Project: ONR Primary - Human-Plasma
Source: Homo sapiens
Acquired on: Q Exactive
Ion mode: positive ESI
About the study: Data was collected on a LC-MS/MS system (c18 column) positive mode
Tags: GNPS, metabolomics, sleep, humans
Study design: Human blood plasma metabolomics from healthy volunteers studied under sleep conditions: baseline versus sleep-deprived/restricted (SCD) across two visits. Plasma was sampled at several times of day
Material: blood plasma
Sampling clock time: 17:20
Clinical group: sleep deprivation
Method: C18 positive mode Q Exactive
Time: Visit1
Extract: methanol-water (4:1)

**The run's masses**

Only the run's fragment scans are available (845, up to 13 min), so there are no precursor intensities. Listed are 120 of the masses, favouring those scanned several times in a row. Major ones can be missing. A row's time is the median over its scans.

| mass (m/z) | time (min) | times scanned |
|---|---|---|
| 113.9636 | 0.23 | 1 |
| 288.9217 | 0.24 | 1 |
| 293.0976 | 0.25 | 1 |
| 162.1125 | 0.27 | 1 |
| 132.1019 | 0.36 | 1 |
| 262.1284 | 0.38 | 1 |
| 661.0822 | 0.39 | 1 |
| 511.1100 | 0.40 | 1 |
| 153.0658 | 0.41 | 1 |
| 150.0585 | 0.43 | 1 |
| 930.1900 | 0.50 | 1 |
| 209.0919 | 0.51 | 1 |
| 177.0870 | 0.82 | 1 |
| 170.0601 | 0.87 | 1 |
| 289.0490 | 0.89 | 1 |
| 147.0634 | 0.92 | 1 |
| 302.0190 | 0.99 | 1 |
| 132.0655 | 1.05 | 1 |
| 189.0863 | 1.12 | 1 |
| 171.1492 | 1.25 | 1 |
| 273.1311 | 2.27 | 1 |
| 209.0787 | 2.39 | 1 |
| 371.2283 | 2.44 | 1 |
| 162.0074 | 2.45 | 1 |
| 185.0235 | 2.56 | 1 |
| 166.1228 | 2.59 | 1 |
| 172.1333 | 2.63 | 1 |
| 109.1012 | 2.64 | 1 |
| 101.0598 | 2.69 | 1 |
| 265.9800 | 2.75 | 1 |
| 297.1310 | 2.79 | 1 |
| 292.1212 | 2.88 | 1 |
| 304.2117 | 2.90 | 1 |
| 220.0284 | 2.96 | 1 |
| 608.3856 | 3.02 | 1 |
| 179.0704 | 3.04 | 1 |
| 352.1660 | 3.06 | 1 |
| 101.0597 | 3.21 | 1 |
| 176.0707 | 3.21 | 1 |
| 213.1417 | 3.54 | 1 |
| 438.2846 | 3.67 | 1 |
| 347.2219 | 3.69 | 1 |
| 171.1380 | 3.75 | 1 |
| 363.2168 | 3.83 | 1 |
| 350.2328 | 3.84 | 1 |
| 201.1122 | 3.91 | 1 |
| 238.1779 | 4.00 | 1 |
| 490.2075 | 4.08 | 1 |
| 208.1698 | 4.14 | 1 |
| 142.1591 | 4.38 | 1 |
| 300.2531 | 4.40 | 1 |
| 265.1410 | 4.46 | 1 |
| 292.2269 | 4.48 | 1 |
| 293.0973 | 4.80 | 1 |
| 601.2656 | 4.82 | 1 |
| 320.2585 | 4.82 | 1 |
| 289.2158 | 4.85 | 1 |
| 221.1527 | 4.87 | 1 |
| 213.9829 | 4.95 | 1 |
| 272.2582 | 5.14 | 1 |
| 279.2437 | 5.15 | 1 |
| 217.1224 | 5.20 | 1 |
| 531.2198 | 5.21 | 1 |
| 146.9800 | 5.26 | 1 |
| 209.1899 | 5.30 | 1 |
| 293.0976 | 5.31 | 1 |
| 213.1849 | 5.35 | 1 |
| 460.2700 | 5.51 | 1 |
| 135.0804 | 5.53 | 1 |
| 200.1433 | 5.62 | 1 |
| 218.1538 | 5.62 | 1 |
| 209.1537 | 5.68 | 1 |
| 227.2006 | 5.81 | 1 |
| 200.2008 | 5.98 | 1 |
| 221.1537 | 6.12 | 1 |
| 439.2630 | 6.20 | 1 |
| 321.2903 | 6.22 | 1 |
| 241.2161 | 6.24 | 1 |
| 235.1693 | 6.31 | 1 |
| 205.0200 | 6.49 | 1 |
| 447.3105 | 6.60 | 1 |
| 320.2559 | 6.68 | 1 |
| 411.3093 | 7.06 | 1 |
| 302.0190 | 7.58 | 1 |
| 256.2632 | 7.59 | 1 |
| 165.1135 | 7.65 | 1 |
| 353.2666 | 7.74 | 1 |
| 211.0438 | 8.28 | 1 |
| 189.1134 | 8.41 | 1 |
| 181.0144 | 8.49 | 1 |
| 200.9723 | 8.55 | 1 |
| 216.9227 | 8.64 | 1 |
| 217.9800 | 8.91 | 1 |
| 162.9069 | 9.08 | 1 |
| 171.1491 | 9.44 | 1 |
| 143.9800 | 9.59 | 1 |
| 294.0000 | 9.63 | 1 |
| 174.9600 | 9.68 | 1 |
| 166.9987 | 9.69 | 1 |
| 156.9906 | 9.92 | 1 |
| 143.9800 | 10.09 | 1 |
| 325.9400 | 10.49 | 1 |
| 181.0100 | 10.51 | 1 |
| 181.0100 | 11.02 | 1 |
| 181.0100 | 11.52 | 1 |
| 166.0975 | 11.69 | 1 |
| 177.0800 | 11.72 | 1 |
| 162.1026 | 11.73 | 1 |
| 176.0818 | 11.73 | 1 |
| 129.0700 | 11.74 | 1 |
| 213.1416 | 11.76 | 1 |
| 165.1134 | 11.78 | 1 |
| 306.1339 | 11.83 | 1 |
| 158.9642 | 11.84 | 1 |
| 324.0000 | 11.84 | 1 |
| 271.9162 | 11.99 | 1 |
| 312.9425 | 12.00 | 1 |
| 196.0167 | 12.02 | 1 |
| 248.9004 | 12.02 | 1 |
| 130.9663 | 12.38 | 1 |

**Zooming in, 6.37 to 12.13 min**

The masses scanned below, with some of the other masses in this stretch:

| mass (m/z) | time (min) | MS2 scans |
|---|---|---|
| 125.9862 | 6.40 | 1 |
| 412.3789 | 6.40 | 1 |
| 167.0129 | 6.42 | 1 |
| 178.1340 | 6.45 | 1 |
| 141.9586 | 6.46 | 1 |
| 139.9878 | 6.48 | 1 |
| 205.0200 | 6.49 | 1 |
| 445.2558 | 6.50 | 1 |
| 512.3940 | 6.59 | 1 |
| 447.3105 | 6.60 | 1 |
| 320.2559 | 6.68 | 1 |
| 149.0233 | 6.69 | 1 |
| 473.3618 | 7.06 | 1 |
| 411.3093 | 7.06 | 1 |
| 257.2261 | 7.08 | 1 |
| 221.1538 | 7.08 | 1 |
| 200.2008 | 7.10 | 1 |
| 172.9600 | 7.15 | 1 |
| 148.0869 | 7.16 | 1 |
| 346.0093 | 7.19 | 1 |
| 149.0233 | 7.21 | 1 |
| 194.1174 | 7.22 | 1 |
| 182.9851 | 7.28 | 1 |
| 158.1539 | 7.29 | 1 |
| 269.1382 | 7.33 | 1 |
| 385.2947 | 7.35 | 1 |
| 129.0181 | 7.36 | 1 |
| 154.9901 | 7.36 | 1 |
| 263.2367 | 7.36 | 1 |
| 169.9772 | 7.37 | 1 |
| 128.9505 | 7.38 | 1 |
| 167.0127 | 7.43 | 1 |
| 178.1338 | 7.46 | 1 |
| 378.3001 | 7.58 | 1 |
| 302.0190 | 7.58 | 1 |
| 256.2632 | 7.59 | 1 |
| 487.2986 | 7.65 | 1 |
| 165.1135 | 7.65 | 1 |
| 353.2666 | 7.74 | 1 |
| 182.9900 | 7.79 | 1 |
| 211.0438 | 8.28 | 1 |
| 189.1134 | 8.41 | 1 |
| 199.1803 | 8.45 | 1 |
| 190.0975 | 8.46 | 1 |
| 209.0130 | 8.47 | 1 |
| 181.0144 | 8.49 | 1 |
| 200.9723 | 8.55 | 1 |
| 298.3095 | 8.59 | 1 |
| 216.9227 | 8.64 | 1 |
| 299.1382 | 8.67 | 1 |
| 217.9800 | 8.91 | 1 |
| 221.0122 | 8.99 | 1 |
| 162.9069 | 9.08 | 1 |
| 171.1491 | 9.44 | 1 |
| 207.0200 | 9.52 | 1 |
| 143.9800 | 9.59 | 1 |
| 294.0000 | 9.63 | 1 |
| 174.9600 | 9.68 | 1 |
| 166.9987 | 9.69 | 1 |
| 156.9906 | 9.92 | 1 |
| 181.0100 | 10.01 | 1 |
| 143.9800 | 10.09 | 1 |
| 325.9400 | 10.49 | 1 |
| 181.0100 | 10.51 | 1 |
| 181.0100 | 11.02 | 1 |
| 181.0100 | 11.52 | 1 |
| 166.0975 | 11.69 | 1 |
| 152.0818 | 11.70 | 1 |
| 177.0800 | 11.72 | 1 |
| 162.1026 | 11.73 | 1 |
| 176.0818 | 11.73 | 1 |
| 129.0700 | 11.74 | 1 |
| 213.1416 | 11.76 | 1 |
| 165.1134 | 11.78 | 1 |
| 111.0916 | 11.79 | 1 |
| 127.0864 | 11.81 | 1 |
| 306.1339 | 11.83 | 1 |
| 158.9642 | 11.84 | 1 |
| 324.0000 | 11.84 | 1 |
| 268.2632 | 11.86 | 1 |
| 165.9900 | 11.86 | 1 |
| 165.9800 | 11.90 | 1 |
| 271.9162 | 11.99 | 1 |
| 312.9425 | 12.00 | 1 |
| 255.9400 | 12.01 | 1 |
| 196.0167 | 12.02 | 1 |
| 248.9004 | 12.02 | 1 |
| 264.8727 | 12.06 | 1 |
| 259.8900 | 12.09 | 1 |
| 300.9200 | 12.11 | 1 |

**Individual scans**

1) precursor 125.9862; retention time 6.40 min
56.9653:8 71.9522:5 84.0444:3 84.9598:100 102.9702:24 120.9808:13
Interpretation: Likely calcium adduct ion: CaC3H4NO2+. Confidence 0.65.

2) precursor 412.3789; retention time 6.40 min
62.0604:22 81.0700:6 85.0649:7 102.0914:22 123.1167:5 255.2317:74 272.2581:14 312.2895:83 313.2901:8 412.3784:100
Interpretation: C25H50NO3+; most likely C25H49NO3 as [M+H]+. No structure assigned. Confidence 0.88.
Ranked candidates for C25H49NO3 [M+H]+:
CCCCCCCCCCCCCC(=O)OCCN1C(C)(C)CC(O)CC1(C)C (in silico): 18%
none of these: 82%
Fragment ions:
62.0604 C2H8NO+
81.0700 C6H9+
85.0649 C5H9O+
102.0914 C5H12NO+
123.1167 C9H15+
255.2317 C16H31O2+
272.2581 C16H34NO2+
312.2895 C19H38NO2+
412.3784 C25H50NO3+ (precursor)

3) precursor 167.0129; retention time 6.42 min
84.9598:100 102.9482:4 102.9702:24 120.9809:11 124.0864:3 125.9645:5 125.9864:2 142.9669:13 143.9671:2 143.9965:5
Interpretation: Reads as inorganic or metal-containing ion. Confidence 0.80.

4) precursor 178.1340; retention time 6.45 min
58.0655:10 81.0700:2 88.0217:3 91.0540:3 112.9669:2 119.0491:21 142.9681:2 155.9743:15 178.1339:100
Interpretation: Ion formula probably C10H16N3+. This spectrum alone may not be enough to confirm it.

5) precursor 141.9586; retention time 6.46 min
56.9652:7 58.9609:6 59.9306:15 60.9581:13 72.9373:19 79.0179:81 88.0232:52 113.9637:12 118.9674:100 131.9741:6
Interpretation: Reads as inorganic or metal-containing ion. Confidence 0.80.

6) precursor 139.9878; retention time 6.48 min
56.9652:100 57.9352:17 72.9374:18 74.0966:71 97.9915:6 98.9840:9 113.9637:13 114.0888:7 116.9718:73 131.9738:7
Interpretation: Reads as inorganic or metal-containing ion. Confidence 0.80.

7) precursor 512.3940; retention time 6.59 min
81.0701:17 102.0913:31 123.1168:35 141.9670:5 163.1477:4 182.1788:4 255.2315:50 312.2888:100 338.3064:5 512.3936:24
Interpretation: Ion formula probably C29H54NO6+. Confidence 0.77.
Fragment ions:
81.0701 C6H9+
102.0913 C5H12NO+
123.1168 C9H15+
163.1477 C12H19+
255.2315 C16H31O2+
312.2888 C19H38NO2+
338.3064 C21H40NO2+
512.3936 C29H54NO6+ (precursor)

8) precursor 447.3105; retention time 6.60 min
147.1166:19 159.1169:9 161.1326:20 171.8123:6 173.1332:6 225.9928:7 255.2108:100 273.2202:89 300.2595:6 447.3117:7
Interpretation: C27H43O5+; most likely C27H42O5 as [M+H]+. No structure assigned. Confidence 0.95.
Fragment ions:
147.1166 C11H15+
159.1169 C12H15+
161.1326 C12H17+
173.1332 C13H17+
255.2108 C19H27+
447.3117 C27H43O5+ (precursor)

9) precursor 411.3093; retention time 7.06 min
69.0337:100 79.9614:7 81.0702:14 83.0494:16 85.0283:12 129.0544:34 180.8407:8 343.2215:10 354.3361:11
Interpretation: Ion formula probably C24H43O5+. Confidence 0.80.
Ranked candidates:
CCCCCCCCC=CCCCCCCCC(=O)OC1COC2C(O)COC12 as [M+H]+: 42%
Sorbitan monooleate, CCCCCCCCC=CCCCCCCCC(=O)OCC(O)C1OCC(O)C1O as [M+H-H2O]+: 12%
none of these: 46%
Fragment ions:
69.0337 C4H5O+
81.0702 C6H9+
83.0494 C5H7O+
85.0283 C4H5O2+
129.0544 C6H9O3+

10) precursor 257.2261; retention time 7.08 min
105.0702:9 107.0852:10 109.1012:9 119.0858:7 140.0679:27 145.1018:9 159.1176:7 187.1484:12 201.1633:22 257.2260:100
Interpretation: The ion is C19H29+. Confidence 0.95.
Fragment ions:
105.0702 C8H9+
107.0852 C8H11+
109.1012 C8H13+
119.0858 C9H11+
145.1018 C11H13+
159.1176 C12H15+ (loss of C7H14)
187.1484 C14H19+ (loss of C5H10)
201.1633 C15H21+ (loss of C4H8)
257.2260 C19H29+ (precursor)

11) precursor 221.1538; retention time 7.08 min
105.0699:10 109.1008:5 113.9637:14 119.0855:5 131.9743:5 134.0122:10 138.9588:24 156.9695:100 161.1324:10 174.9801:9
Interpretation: The ion is C14H21O2+. This scan alone may not settle the call. Some main peaks are unassigned, so the spectrum may be mixed.

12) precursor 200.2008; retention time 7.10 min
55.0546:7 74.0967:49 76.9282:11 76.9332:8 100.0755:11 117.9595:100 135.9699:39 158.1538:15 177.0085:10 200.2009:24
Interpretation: C12H26NO+; most likely C12H25NO as [M+H]+. No structure assigned. Some main peaks are unassigned, so the spectrum may be mixed.

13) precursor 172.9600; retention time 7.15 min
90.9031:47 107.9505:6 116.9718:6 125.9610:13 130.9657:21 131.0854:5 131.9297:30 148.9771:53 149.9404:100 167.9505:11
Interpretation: Reads as inorganic or metal-containing ion. Confidence 0.80.

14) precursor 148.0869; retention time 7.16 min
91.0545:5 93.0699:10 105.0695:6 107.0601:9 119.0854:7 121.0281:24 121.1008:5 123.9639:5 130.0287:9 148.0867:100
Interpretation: Ion formula probably C8H10N3+.

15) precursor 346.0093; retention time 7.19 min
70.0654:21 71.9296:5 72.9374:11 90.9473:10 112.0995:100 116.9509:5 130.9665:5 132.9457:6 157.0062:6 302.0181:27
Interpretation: Likely iron adduct ion: FeC10H14N2O8+. Confidence 0.67.

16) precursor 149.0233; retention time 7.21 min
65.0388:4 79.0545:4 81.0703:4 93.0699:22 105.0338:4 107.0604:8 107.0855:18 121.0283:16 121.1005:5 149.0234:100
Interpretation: The ion is C8H5O3+.

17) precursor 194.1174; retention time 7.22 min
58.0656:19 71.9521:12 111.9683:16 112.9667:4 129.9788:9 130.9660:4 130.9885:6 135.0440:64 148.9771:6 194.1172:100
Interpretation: [M]+ of C11H16NO2; best candidate, uncertain: (4-carboxyphenyl)methyl-trimethylazanium, C[N+](C)(C)Cc1ccc(C(=O)O)cc1. Confidence 0.53.
Ranked candidates for C11H16NO2 [M]+:
(4-carboxyphenyl)methyl-trimethylazanium, C[N+](C)(C)Cc1ccc(C(=O)O)cc1: 53%
none of these: 47%
Fragment ions:
58.0656 C3H8N+
135.0440 C8H7O2+ (loss of C3H9N)
194.1172 C11H16NO2+ (precursor)

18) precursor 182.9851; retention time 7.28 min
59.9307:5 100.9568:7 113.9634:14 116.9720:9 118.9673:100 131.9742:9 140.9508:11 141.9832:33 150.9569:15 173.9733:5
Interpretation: Reads as inorganic or metal-containing ion. Confidence 0.80.

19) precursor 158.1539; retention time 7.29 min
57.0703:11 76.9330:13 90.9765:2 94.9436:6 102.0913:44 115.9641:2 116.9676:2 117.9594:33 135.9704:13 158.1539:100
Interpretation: C9H20NO+; most likely C9H19NO as [M+H]+. No structure assigned.

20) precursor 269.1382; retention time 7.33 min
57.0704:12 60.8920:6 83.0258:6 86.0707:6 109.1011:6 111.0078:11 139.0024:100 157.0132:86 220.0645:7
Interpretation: C14H21O5+; most likely C14H20O5 as [M+H]+. No structure assigned. Confidence 0.93.
Fragment ions:
57.0704 C4H9+
109.1011 C8H13+
111.0078 C5H3O3+
157.0132 C6H5O5+

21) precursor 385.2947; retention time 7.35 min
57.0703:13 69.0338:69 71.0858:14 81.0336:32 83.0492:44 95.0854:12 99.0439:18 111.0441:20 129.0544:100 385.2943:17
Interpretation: Tentatively Span 40, CCCCCCCCCCCCCCCC(=O)OCC(O)C1OCC(O)C1O or a related isomer (C22H42O6, [M+H-H2O]+). Confidence 0.64. Likely class: Fatty Acyls.
Fragment ions:
57.0703 C4H9+
69.0338 C4H5O+
71.0858 C5H11+
81.0336 C5H5O+
83.0492 C5H7O+
95.0854 C7H11+
99.0439 C5H7O2+
111.0441 C6H7O2+
129.0544 C6H9O3+
385.2943 C22H41O5+ (precursor)

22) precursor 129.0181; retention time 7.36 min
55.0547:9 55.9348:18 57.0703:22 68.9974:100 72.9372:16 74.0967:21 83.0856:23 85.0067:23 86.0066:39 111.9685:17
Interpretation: Ion formula probably C5H5O4+. This scan alone may not settle the call.

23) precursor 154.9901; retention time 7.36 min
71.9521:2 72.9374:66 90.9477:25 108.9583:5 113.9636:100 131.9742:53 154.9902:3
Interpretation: Reads as inorganic or metal-containing ion. Confidence 0.80.

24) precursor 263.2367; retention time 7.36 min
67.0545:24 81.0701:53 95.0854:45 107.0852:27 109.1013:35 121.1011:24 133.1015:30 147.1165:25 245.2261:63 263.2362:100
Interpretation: The ion is C18H31O+. Confidence 1.00.
Fragment ions:
67.0545 C5H7+
81.0701 C6H9+
95.0854 C7H11+
107.0852 C8H11+
109.1013 C8H13+
121.1011 C9H13+
133.1015 C10H13+
147.1165 C11H15+
245.2261 C18H29+ (loss of H2O)
263.2362 C18H31O+ (precursor)

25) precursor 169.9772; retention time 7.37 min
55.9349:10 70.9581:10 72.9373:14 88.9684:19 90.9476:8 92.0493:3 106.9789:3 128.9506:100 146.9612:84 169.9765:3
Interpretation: Reads as inorganic or metal-containing ion. Confidence 0.80.

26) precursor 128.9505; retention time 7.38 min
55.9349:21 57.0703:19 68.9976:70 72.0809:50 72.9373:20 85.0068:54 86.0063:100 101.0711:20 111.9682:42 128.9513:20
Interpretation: Reads as inorganic or metal-containing ion. This scan alone may not settle the call. Confidence 0.78.

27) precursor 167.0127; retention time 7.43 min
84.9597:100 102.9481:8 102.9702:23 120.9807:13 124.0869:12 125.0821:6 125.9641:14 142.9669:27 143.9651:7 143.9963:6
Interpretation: Reads as inorganic or metal-containing ion. Confidence 0.80.

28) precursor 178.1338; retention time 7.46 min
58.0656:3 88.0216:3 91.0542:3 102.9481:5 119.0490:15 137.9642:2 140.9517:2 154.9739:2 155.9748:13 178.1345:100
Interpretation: Ion formula probably C10H16N3+. This spectrum alone may not be enough to confirm it.

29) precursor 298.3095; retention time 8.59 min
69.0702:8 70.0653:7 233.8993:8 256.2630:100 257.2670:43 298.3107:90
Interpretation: Ion formula probably C19H40NO+. Confidence 0.82.
Ranked candidates for C19H39NO [M+H]+:
Palmitoylisopropylamide, CCCCCCCCCCCCCCCC(=O)NC(C)C: 25%
none of these: 75%
Fragment ions:
69.0702 C5H9+
70.0653 C4H8N+
256.2630 C16H34NO+ (loss of C3H6)
298.3107 C19H40NO+ (precursor)

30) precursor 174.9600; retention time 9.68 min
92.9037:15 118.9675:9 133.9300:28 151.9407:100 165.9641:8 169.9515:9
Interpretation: Reads as inorganic or metal-containing ion. Confidence 0.80.

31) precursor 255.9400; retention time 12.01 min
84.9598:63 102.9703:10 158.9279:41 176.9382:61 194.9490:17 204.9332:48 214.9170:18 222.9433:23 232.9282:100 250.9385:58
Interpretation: Reads as inorganic or metal-containing ion. Confidence 0.80.

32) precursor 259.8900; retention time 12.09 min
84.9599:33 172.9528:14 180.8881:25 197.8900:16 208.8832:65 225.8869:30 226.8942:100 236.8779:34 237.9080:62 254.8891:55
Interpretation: Reads as inorganic or metal-containing ion. Confidence 0.80.

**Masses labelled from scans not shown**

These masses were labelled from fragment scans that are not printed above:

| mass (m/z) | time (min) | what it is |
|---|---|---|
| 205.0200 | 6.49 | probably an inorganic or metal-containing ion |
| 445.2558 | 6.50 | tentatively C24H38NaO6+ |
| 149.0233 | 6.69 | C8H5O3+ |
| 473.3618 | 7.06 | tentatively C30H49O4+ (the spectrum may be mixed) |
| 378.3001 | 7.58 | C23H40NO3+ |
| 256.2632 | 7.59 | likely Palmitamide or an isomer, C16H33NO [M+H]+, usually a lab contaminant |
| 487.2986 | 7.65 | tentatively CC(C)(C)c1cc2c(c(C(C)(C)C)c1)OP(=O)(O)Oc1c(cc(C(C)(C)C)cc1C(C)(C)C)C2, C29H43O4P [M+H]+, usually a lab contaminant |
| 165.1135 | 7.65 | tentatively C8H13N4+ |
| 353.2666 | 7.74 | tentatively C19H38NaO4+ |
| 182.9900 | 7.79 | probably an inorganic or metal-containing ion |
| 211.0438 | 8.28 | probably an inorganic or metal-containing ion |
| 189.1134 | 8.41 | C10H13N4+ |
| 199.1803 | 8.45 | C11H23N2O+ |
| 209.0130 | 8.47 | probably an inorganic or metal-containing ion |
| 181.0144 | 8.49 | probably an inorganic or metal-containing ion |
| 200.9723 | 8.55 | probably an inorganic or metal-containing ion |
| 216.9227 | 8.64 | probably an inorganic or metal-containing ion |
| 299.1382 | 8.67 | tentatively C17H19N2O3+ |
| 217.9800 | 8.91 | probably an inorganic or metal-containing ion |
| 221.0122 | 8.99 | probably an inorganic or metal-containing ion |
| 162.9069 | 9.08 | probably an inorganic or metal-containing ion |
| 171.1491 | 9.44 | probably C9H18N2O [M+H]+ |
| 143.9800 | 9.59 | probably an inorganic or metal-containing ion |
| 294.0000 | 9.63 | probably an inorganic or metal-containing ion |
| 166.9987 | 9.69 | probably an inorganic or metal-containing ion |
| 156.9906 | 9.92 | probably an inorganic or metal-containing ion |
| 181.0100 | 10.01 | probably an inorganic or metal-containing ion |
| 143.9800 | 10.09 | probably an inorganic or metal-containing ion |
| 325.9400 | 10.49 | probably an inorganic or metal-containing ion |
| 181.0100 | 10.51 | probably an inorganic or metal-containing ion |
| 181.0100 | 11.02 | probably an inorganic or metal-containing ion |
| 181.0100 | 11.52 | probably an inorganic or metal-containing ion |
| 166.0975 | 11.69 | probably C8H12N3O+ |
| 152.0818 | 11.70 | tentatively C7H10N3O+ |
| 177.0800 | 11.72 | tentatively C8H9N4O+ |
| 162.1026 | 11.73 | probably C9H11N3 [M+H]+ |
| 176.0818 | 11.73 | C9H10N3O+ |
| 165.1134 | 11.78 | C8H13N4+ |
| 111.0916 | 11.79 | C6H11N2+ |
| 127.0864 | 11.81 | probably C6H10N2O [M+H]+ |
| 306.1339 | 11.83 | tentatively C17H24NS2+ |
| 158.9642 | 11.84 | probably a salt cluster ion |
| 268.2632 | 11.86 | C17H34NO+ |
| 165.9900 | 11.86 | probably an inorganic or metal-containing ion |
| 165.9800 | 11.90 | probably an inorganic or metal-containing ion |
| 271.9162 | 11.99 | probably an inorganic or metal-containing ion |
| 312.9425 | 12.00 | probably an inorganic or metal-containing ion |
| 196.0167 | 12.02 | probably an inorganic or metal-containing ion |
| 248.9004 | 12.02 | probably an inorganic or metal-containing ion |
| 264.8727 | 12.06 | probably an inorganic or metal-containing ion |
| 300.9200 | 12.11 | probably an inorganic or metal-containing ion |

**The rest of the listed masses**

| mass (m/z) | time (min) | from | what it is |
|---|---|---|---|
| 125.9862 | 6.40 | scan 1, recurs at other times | probably a calcium adduct ion (perhaps background, or a peak's tail) |
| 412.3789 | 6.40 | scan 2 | probably C25H49NO3 [M+H]+ |
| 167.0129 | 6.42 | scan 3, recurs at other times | probably an inorganic or metal-containing ion (perhaps background, or a peak's tail) |
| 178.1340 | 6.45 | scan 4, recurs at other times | tentatively C10H16N3+ (perhaps background, or a peak's tail) |
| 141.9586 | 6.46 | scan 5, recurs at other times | probably an inorganic or metal-containing ion (perhaps background, or a peak's tail) |
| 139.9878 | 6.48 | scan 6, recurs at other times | probably an inorganic or metal-containing ion (perhaps background, or a peak's tail) |
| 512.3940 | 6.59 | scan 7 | tentatively C29H54NO6+ |
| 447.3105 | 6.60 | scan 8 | probably C27H42O5 [M+H]+ |
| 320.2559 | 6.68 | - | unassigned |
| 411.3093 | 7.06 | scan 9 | tentatively C24H43O5+ |
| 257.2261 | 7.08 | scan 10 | C19H29+ |
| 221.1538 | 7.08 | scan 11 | probably C14H21O2+ (the spectrum may be mixed) |
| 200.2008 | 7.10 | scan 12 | probably C12H25NO [M+H]+ (the spectrum may be mixed) |
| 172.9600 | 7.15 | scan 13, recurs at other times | probably an inorganic or metal-containing ion (perhaps background, or a peak's tail) |
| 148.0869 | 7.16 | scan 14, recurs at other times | tentatively C8H10N3+ (perhaps background, or a peak's tail) |
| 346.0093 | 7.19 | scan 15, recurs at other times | probably an iron adduct ion (perhaps background, or a peak's tail) |
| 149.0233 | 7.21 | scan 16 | probably C8H5O3+ |
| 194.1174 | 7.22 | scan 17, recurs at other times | tentatively (4-carboxyphenyl)methyl-trimethylazanium, C11H16NO2 [M]+, usually a lab contaminant (perhaps background, or a peak's tail) |
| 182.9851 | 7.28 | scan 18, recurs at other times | probably an inorganic or metal-containing ion (perhaps background, or a peak's tail) |
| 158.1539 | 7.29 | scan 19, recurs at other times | probably C9H19NO [M+H]+ (perhaps background, or a peak's tail) |
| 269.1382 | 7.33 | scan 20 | probably C14H20O5 [M+H]+ |
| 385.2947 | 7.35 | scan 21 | tentatively Span 40 or an isomer, C22H42O6 [M+H-H2O]+, usually a lab contaminant |
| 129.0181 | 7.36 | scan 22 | tentatively C5H5O4+ |
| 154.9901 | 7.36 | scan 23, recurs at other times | probably an inorganic or metal-containing ion (perhaps background, or a peak's tail) |
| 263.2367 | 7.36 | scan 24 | C18H31O+ |
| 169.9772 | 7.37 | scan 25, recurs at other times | probably an inorganic or metal-containing ion (perhaps background, or a peak's tail) |
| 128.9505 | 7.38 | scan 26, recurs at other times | probably an inorganic or metal-containing ion (perhaps background, or a peak's tail) |
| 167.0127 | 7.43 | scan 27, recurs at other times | probably an inorganic or metal-containing ion (perhaps background, or a peak's tail) |
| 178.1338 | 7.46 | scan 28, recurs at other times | tentatively C10H16N3+ (perhaps background, or a peak's tail) |
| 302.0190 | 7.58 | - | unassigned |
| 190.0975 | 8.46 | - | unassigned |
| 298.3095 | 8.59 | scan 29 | tentatively C19H40NO+ |
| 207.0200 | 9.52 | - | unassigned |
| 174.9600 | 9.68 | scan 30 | probably an inorganic or metal-containing ion |
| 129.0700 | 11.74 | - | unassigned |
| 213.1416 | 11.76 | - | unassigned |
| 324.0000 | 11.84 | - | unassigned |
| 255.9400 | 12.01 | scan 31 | probably an inorganic or metal-containing ion |
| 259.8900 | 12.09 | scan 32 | probably an inorganic or metal-containing ion |